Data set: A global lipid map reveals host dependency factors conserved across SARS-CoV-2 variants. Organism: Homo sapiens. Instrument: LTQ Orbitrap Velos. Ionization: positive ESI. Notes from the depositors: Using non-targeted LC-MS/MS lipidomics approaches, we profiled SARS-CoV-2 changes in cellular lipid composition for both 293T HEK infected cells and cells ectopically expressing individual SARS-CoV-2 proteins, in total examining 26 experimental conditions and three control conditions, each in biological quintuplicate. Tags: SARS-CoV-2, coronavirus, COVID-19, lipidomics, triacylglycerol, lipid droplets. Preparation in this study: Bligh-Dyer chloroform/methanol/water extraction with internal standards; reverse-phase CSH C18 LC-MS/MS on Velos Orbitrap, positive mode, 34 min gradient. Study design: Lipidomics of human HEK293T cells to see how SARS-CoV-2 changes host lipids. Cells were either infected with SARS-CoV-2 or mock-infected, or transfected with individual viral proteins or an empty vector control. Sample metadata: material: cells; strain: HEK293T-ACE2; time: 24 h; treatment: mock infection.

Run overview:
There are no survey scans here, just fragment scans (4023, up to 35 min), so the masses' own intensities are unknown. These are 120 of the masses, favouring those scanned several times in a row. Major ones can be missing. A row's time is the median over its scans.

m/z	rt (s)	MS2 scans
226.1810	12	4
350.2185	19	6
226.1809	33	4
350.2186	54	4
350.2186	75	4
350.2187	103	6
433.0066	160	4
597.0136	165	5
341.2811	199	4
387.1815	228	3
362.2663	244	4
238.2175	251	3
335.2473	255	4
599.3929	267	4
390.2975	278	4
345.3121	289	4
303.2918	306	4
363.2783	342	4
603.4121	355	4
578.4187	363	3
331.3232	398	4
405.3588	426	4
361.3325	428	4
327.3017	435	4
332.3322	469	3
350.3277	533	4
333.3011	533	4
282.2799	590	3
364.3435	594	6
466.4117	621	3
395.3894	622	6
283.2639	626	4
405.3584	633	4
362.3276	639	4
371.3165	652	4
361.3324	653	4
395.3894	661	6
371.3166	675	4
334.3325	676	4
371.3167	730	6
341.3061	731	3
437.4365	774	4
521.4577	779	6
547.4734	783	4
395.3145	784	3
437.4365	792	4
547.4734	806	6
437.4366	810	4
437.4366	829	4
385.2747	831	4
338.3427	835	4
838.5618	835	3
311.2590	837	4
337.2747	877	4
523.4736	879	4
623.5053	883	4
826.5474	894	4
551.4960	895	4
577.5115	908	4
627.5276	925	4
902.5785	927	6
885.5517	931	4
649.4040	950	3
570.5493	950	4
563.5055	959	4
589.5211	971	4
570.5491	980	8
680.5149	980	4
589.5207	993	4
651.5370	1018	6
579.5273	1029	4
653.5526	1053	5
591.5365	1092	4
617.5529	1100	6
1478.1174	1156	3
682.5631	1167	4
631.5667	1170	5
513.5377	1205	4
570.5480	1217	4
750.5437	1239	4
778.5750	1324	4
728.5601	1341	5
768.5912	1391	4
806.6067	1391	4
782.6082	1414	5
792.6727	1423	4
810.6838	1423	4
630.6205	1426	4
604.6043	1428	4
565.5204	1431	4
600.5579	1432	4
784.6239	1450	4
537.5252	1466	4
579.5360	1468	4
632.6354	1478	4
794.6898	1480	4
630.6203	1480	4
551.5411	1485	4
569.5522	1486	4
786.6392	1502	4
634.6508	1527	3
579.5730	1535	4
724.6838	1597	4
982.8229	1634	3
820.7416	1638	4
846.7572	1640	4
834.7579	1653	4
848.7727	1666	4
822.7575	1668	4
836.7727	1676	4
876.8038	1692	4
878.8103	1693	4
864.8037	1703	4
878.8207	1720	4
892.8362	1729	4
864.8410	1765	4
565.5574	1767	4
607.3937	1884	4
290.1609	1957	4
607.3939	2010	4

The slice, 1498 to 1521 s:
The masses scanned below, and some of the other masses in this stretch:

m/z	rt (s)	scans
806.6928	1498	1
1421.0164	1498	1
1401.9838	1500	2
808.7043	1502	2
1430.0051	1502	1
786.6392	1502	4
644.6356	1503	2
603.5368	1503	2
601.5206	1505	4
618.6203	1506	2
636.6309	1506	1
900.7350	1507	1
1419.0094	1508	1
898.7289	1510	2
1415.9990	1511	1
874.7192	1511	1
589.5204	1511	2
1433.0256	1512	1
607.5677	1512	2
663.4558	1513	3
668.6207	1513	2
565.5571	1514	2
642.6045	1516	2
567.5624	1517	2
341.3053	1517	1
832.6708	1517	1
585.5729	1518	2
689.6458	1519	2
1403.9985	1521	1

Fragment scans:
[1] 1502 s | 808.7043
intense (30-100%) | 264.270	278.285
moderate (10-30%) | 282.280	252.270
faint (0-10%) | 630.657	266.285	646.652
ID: Ion C49H94NO7+, likely [M+H-H2O]+ of C49H95NO8; structure open. (p = 0.95).
Assigned peaks: 252.270 C17H34N+; 264.270 C18H34N+; 266.285 C18H36N+; 278.285 C19H36N+; 282.280 C18H36NO+; 630.657 C43H84NO+; 646.652 C43H84NO2+

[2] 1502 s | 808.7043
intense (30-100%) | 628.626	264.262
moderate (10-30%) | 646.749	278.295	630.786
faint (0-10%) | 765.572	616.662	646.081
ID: A weak lead: HexCer 43:1;O2, C49H95NO8, [M+H-H2O]+.

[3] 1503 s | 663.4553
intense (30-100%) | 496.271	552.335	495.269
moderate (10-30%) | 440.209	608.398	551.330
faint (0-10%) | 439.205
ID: Ion formula C42H64O4P+; adduct and structure open.

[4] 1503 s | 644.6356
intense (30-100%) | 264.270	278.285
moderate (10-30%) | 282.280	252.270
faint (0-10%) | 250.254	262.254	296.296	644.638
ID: Fragments are those of a ceramide. Mass fits Cer 43:2;O2, C43H83NO3, as [M+H-H2O]+. Only the total of carbons and double bonds is known.
Assigned peaks: 250.254 C17H32N+; 252.270 C17H34N+; 262.254 C18H32N+; 264.270 C18H34N+; 278.285 C19H36N+; 282.280 C18H36NO+; 296.296 C19H38NO+; 644.638 C43H82NO2+ (precursor)

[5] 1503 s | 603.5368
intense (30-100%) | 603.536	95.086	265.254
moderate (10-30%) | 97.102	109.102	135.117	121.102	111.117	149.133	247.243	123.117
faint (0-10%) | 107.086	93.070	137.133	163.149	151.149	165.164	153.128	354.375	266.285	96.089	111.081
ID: Ion C39H71O4+, likely [M+H-H2O]+ of C39H72O5; structure open. (p = 0.96).
Assigned peaks: 93.070 C7H9+; 95.086 C7H11+; 97.102 C7H13+; 107.086 C8H11+; 109.102 C8H13+; 111.081 C7H11O+; 111.117 C8H15+; 121.102 C9H13+; 123.117 C9H15+; 135.117 C10H15+; 137.133 C10H17+; 149.133 C11H17+; 151.149 C11H19+; 153.128 C10H17O+; 163.149 C12H19+; 165.164 C12H21+; 247.243 C18H31+; 265.254 C18H33O+; 603.536 C39H71O4+ (precursor)

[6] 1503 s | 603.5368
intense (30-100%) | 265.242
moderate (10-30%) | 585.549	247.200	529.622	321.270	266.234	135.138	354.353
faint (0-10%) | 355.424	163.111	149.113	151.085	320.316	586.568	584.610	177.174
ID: Ion formula probably C39H71O4+. Some main peaks are unassigned, so the spectrum may be mixed.

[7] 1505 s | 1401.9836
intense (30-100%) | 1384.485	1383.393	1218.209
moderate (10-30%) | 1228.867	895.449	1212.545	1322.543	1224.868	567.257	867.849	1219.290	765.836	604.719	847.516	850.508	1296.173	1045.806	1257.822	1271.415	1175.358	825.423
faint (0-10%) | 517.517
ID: Ion formula probably C77H143O17P2+. This ion alone may not settle the call. Some main peaks are unassigned, so the spectrum may be mixed.

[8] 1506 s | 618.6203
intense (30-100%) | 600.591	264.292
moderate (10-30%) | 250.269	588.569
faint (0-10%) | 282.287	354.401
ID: Ion formula probably C41H80NO2+. This scan alone may not settle the call. Some main peaks are unassigned, so the spectrum may be mixed.

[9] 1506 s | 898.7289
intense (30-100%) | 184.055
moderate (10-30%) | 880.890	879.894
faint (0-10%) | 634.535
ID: Ion formula probably C52H101NO8P+. Some main peaks are unassigned, so the spectrum may be mixed.

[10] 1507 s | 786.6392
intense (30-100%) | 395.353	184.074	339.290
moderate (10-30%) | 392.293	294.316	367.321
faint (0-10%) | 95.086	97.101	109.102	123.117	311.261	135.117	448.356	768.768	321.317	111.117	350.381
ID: Ion formula C45H89NO7P+; adduct and structure open. (p = 1.00).
Assigned peaks: 95.086 C7H11+; 97.101 C7H13+; 109.102 C8H13+; 111.117 C8H15+; 123.117 C9H15+; 135.117 C10H15+; 184.074 C5H15NO4P+; 294.316 C20H40N+; 311.261 C19H35O3+; 321.317 C22H41O+; 339.290 C21H39O3+; 350.381 C24H48N+; 367.321 C23H43O3+; 392.293 C20H43NO4P+; 395.353 C25H47O3+; 448.356 C24H51NO4P+

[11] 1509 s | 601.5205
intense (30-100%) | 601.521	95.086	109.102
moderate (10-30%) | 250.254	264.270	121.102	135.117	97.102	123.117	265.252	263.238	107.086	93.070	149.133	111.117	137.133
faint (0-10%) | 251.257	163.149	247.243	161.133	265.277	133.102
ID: Ion C39H69O4+, likely [M+H-H2O]+ of C39H70O5; structure open. (p = 0.82).
Assigned peaks: 93.070 C7H9+; 95.086 C7H11+; 97.102 C7H13+; 107.086 C8H11+; 109.102 C8H13+; 111.117 C8H15+; 121.102 C9H13+; 123.117 C9H15+; 133.102 C10H13+; 135.117 C10H15+; 137.133 C10H17+; 149.133 C11H17+; 161.133 C12H17+; 163.149 C12H19+; 247.243 C18H31+; 263.238 C18H31O+; 265.252 C18H33O+; 601.521 C39H69O4+ (precursor)

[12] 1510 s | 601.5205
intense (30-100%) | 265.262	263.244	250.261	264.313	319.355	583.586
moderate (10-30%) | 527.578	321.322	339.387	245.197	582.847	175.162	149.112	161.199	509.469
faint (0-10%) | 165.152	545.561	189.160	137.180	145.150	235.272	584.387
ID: Ion formula probably C39H69O4+. This scan alone may not settle the call. Some main peaks are unassigned, so the spectrum may be mixed.

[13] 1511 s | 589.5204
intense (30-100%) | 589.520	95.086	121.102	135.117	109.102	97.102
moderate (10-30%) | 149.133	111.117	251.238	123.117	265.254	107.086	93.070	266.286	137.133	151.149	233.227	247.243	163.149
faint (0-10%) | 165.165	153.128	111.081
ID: Ion C38H69O4+, likely [M+H-H2O]+ of C38H70O5; structure open. (p = 0.94).
Assigned peaks: 93.070 C7H9+; 95.086 C7H11+; 97.102 C7H13+; 107.086 C8H11+; 109.102 C8H13+; 111.081 C7H11O+; 111.117 C8H15+; 121.102 C9H13+; 123.117 C9H15+; 135.117 C10H15+; 137.133 C10H17+; 149.133 C11H17+; 151.149 C11H19+; 153.128 C10H17O+; 163.149 C12H19+; 165.165 C12H21+; 233.227 C17H29+; 247.243 C18H31+; 251.238 C17H31O+; 265.254 C18H33O+; 589.520 C38H69O4+ (precursor)

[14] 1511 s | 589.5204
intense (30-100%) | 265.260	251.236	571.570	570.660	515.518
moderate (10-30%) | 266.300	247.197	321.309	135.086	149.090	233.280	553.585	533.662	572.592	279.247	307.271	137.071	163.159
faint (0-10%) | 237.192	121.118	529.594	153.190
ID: Ion formula probably C38H69O4+. Some main peaks are unassigned, so the spectrum may be mixed.

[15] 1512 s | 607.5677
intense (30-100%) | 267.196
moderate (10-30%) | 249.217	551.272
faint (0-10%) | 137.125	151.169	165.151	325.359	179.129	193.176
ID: Ion formula C39H75O4+; adduct and structure open. This scan alone may not settle the call. (p = 0.98).
Assigned peaks: 179.129 C8H19O4+; 267.196 C16H27O3+

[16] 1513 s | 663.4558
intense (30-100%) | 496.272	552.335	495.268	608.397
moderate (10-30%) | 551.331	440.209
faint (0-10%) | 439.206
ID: Likely Tris(2,4-di-tert-butylphenyl)phosphate, CC(C)(C)c1ccc(OP(=O)(Oc2ccc(C(C)(C)C)cc2C(C)(C)C)Oc2ccc(C(C)(C)C)cc2C(C)(C)C)c(C(C)(C)C)c1 (C42H63O4P, [M+H]+). (p = 0.82). Class: Organic phosphoric acids and derivatives.
Chance of each structure for C42H63O4P [M+H]+: Tris(2,4-di-tert-butylphenyl)phosphate, CC(C)(C)c1ccc(OP(=O)(Oc2ccc(C(C)(C)C)cc2C(C)(C)C)Oc2ccc(C(C)(C)C)cc2C(C)(C)C)c(C(C)(C)C)c1 0.82; none of these 0.18
Assigned peaks: 439.206 C26H32O4P+; 495.268 C30H40O4P+; 551.331 C34H48O4P+; 552.335 C34H49O4P+•; 608.397 C38H57O4P+•

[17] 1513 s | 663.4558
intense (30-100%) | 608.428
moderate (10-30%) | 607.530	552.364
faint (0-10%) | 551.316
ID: Ion formula C42H64O4P+; adduct and structure open. This scan alone may not settle the call.

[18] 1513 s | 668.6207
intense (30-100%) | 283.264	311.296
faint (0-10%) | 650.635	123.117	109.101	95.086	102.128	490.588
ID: Ion formula probably C41H82NO5+.
Assigned peaks: 95.086 C7H11+; 109.101 C8H13+; 123.117 C9H15+; 283.264 C18H35O2+; 311.296 C20H39O2+

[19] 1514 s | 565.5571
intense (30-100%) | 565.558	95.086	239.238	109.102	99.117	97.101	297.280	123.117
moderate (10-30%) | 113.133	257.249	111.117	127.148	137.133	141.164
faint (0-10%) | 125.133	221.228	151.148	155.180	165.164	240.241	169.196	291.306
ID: Formula candidates: C37H73O3+ 0.78. If right, neutral C37H72O3, [M+H]+. Assuming C37H73O3+: assigned ions: 297.280 C19H37O2+, 291.306 C21H39+, 257.249 C16H33O2+, 239.238 C16H31O+, 221.228 C16H29+, 169.196 C12H25+, 165.164 C12H21+, 155.180 C11H23+, 151.148 C11H19+, 141.164 C10H21+, 137.133 C10H17+, 127.148 C9H19+, 125.133 C9H17+, 123.117 C9H15+, 113.133 C8H17+, 111.117 C8H15+, 109.102 C8H13+, 99.117 C7H15+, 97.101 C7H13+, 95.086 C7H11+. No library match.

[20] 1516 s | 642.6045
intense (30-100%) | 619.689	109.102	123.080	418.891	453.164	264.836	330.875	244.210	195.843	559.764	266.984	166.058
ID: Ion formula probably C39H80NO5+.

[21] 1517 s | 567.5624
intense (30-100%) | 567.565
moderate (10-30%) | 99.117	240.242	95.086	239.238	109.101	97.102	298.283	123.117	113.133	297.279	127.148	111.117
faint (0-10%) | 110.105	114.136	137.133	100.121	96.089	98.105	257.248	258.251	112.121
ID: Low-mass fragments fit 137.133 C10H17+, 127.148 C9H19+, 123.117 C9H15+, 113.133 C8H17+, 111.117 C8H15+, 109.101 C8H13+, 99.117 C7H15+, 97.102 C7H13+, 95.086 C7H11+. No formula scored well. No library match.

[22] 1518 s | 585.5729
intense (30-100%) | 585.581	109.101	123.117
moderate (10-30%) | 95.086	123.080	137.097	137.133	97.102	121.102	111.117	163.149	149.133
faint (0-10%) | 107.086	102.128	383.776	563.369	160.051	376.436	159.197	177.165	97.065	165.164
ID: Low-mass fragments fit 165.164 C12H21+, 163.149 C12H19+, 149.133 C11H17+, 137.133 C10H17+, 123.117 C9H15+, 121.102 C9H13+, 111.117 C8H15+, 109.101 C8H13+, 107.086 C8H11+, 102.128 C6H16N+, 97.102 C7H13+, 95.086 C7H11+. Formula candidates: C39H73N2O+ 0.28. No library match.

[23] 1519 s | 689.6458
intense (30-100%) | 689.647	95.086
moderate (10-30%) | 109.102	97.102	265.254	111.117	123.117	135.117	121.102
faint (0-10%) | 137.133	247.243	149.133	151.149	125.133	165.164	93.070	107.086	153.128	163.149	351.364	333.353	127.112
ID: Ion formula probably C45H85O4+.
Assigned peaks: 93.070 C7H9+; 95.086 C7H11+; 97.102 C7H13+; 107.086 C8H11+; 109.102 C8H13+; 111.117 C8H15+; 121.102 C9H13+; 123.117 C9H15+; 125.133 C9H17+; 127.112 C8H15O+; 135.117 C10H15+; 137.133 C10H17+; 149.133 C11H17+; 151.149 C11H19+; 153.128 C10H17O+; 163.149 C12H19+; 165.164 C12H21+; 247.243 C18H31+; 265.254 C18H33O+; 333.353 C24H45+; 351.364 C24H47O+; 689.647 C45H85O4+ (precursor)

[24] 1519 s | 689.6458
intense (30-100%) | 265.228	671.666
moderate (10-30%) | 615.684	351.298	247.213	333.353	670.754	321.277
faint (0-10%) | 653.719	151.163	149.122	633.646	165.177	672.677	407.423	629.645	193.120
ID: Ion formula probably C45H85O4+. Some main peaks are unassigned, so the spectrum may be mixed.

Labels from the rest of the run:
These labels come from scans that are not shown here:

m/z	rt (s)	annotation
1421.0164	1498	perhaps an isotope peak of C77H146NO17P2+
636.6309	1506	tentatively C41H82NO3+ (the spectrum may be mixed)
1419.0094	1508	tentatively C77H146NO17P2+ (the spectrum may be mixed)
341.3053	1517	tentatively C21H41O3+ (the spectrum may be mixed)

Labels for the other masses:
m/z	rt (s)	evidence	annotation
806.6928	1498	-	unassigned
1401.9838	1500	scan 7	tentatively C77H143O17P2+ (the spectrum may be mixed)
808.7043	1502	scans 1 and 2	tentatively HexCer 43:1;O2, C49H95NO8 [M+H-H2O]+
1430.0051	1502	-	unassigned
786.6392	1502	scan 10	C45H89NO7P+
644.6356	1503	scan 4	Cer 43:2;O2, C43H83NO3 [M+H-H2O]+
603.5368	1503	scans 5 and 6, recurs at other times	probably C39H72O5 [M+H-H2O]+ (perhaps background, or a peak's tail)
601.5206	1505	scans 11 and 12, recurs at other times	probably C39H70O5 [M+H-H2O]+ (perhaps background, or a peak's tail)
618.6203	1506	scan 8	tentatively C41H80NO2+ (the spectrum may be mixed)
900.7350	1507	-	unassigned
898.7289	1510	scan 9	tentatively C52H101NO8P+ (the spectrum may be mixed)
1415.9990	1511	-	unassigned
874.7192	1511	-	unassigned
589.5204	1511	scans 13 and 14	probably C38H70O5 [M+H-H2O]+
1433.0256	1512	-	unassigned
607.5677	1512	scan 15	probably C39H75O4+
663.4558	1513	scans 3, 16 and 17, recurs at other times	likely Tris(2,4-di-tert-butylphenyl)phosphate, C42H63O4P [M+H]+, usually a lab contaminant (perhaps background, or a peak's tail)
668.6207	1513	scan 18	tentatively C41H82NO5+
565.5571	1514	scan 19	unassigned
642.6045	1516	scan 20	tentatively C39H80NO5+
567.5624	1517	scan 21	unassigned
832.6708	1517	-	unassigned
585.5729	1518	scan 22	unassigned
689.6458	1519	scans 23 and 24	tentatively C45H85O4+
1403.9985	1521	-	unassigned